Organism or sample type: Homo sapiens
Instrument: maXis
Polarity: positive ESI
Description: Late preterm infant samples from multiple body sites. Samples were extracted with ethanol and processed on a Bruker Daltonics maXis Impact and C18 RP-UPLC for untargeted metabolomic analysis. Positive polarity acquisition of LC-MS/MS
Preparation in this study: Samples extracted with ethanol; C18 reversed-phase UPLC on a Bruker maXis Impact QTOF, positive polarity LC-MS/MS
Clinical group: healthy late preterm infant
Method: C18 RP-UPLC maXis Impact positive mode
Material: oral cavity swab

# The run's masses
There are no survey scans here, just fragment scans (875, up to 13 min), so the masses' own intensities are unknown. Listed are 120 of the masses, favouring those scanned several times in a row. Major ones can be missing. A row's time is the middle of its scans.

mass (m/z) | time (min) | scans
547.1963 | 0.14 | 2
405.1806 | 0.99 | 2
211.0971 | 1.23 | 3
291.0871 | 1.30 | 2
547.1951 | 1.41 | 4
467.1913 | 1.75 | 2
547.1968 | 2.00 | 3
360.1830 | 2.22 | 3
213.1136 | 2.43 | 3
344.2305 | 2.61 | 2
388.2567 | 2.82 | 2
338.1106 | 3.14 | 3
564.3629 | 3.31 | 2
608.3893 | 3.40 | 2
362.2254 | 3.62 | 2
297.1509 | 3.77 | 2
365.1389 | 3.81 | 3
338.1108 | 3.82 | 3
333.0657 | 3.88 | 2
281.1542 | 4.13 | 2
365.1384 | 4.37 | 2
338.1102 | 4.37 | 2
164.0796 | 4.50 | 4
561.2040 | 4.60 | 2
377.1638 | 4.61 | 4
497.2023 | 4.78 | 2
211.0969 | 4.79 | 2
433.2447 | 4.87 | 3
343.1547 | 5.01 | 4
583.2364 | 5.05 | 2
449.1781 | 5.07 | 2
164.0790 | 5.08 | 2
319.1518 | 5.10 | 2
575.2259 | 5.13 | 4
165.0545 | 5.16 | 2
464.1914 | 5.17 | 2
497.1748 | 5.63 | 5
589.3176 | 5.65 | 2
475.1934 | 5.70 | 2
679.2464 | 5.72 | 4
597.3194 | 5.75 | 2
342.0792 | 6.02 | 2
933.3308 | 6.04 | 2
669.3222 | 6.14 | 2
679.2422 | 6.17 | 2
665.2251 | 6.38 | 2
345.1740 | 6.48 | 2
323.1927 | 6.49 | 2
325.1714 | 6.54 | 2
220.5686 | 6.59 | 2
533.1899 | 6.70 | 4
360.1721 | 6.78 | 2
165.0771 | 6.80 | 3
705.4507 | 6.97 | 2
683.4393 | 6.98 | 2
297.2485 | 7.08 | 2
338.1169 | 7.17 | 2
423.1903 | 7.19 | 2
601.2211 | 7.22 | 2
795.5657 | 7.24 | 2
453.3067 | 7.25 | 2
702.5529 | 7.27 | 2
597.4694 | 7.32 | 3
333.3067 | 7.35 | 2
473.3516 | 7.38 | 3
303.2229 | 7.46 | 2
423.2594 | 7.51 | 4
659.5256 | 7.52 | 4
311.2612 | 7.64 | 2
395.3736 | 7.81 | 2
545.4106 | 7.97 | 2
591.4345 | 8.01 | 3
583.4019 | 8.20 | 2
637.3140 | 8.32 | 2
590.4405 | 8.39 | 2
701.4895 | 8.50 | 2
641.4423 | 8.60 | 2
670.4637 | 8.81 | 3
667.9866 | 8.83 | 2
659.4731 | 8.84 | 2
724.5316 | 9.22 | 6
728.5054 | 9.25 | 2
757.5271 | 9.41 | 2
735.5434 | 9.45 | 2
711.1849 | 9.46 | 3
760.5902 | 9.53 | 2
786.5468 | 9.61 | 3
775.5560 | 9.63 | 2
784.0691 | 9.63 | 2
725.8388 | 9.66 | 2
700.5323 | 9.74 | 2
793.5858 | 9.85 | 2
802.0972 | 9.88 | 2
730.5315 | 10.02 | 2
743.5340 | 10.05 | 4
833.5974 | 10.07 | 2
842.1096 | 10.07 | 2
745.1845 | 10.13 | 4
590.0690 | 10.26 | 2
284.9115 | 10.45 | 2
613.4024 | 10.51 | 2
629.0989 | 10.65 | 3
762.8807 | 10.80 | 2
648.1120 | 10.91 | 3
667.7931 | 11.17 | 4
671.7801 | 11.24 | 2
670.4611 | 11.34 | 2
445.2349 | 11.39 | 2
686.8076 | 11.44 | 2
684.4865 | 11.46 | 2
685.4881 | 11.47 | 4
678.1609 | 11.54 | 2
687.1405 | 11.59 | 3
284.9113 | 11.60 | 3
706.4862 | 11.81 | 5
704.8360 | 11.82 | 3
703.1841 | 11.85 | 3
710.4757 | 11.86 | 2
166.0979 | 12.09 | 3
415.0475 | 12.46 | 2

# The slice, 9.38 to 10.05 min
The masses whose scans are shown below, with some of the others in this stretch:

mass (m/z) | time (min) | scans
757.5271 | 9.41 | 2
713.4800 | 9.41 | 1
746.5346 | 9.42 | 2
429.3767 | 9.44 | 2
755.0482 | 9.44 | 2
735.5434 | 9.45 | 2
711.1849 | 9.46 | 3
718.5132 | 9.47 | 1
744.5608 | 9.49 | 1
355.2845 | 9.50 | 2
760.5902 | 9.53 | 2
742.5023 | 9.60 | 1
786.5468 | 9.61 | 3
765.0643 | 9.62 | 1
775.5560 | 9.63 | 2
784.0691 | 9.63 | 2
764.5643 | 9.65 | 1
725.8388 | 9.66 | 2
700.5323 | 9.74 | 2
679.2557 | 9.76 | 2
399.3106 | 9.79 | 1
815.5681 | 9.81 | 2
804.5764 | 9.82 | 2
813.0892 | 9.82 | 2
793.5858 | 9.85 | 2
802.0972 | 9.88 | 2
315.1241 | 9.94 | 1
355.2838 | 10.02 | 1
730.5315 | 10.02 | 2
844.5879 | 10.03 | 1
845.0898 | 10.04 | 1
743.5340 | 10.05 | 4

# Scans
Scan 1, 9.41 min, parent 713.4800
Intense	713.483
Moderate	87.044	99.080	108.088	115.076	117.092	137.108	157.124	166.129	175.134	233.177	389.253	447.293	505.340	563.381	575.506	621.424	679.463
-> Fragments with one fitting formula: 87.044 C4H7O2+. No confident formula. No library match.

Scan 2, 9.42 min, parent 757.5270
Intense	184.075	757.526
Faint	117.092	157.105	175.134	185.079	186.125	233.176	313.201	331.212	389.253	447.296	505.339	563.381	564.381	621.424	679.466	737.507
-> Ion formula probably C42H75N2NaO6P+. Another ion of the same compound would help confirm this. Confidence 0.86.

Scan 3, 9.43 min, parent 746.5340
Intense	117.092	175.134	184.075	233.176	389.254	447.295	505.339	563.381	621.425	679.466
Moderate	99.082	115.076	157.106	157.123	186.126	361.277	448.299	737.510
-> No confident formula. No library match.

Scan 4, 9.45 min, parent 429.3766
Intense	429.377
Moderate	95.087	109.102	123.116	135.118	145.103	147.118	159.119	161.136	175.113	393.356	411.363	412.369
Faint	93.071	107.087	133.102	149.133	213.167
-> Mass differences fit 2 H2O to 393.356. Tentatively CCC(CCC(C)C1CCC2C3C(=O)C=C4CC(O)CCC4(C)C3CCC12C)C(C)C or a related isomer (C29H48O2, [M+H]+). Confidence 0.51.
Structure candidates for C29H48O2 [M+H]+, most likely first:
  CCC(CCC(C)C1CCC2C3C(=O)C=C4CC(O)CCC4(C)C3CCC12C)C(C)C, p=0.35
  CCC(CCC(C)C1CCC2C3C(C=O)=C4CC(O)CCC4(C)C3CCC12C)C(C)C, p=0.07
  Stigmastane-3,6-dione, CCC(CCC(C)C1CCC2C3CC(=O)C4CC(=O)CCC4(C)C3CCC12C)C(C)C, p=0.05
  not listed, p=0.53

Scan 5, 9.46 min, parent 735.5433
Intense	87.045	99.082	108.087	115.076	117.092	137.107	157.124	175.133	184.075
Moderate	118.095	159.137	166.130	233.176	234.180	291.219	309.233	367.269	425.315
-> Ion formula probably C42H76N2O6P+. This scan alone may not settle the call. Confidence 0.84.

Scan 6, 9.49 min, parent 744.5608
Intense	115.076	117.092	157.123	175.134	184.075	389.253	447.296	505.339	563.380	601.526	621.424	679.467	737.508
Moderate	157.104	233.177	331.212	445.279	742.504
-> Likely formula C41H78NO8P ([M+H]+, ion C41H79NO8P+). Confidence 0.82. Likely class: Glycerophospholipids. This scan alone may not settle the call.

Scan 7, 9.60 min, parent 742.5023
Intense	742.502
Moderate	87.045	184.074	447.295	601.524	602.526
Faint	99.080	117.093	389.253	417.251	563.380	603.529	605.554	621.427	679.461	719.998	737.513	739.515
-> Fragments with one fitting formula: 87.045 C4H7O2+. Ranked ion formulas (unconfirmed): C40H73NO9P+, score 0.21. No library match.

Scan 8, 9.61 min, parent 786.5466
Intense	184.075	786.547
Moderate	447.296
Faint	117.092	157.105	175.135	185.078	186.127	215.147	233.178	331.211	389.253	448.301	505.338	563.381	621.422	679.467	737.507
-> Ion formula probably C44H78NNaO7P+. Another ion of the same compound would help confirm this. Confidence 0.74.

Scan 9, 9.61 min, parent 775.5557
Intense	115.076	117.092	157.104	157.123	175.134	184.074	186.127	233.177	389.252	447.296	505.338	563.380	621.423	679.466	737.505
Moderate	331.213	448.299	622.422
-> No confident formula. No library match.

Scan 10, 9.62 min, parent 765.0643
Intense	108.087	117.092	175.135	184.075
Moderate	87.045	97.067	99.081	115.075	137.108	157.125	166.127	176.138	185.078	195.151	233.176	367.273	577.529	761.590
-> Fragments with one fitting formula: 157.125 C9H17O2+, 87.045 C4H7O2+. No confident formula. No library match.

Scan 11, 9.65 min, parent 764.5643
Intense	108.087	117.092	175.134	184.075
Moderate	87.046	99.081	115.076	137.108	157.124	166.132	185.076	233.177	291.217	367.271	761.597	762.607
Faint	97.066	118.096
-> ether phosphatidylcholine; PC O-36:6; C44H78NO7P; [M+H]+. Sum composition; the individual chains are not resolved.

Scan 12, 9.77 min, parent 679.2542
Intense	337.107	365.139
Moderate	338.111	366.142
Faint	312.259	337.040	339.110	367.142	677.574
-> Ranked ion formulas (unconfirmed): C33H43O15+, score 0.09. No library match.

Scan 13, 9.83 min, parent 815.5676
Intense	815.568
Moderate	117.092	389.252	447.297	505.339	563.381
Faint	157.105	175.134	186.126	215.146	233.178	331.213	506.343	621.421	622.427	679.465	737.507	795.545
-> Ion formula probably C46H81NaO8P+. Another ion of the same compound would help confirm this. Confidence 0.86.

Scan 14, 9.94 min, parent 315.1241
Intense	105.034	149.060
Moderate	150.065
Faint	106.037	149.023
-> Peaks explained: 149.060 C9H9O2+, 105.034 C7H5O+. [M+H]+ of C18H18O5; probably Diethylene glycol dibenzoate, O=C(OCCOCCOC(=O)c1ccccc1)c1ccccc1 or a near isomer. Confidence 0.89.
Structure candidates for C18H18O5 [M+H]+, most likely first:
  Diethylene glycol dibenzoate, O=C(OCCOCCOC(=O)c1ccccc1)c1ccccc1, p=0.45
  not listed, p=0.55

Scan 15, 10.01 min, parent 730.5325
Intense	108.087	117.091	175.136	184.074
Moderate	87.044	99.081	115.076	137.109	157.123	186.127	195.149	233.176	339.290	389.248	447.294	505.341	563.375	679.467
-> A weak lead: PC 32:2, C40H76NO8P, [M+H]+. This scan alone may not settle the call. Confidence 0.56.

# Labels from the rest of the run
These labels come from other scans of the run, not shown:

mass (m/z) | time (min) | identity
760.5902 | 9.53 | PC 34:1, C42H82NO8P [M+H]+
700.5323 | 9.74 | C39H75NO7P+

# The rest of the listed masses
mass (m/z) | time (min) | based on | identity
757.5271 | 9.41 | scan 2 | tentatively C42H75N2NaO6P+
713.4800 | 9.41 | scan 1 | not assigned
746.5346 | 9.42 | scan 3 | not assigned
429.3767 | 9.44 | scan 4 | tentatively CCC(CCC(C)C1CCC2C3C(=O)C=C4CC(O)CCC4(C)C3CCC12C)C(C)C or an isomer, C29H48O2 [M+H]+
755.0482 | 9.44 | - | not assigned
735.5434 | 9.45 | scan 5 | tentatively C42H76N2O6P+
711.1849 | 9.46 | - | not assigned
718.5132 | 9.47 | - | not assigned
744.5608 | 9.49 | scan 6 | probably C41H78NO8P [M+H]+
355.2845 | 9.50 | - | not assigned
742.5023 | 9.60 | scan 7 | not assigned
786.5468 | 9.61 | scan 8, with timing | probably [M+Na]+ of the molecule that gives 764.5643 (PC O-36:6)
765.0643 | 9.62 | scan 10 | not assigned
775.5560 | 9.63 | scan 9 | not assigned
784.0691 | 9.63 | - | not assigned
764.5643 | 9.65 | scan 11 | PC O-36:6, C44H78NO7P [M+H]+
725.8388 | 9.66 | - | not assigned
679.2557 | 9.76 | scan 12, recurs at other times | not assigned (perhaps background, or a peak's tail)
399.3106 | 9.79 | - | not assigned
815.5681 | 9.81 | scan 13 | tentatively C46H81NaO8P+
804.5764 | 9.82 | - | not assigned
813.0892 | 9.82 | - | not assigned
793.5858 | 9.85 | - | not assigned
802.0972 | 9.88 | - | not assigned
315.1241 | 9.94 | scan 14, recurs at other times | likely Diethylene glycol dibenzoate or an isomer, C18H18O5 [M+H]+, usually a lab contaminant (perhaps background, or a peak's tail)
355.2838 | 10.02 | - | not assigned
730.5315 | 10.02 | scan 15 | tentatively PC 32:2, C40H76NO8P [M+H]+
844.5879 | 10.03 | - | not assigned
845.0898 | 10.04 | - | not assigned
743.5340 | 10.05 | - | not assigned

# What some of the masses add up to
- At 9.65 min, 2 masses probably come from one molecule, PC O-36:6 (C44H78NO7P): 764.5643 [M+H]+ and 786.5468 [M+Na]+.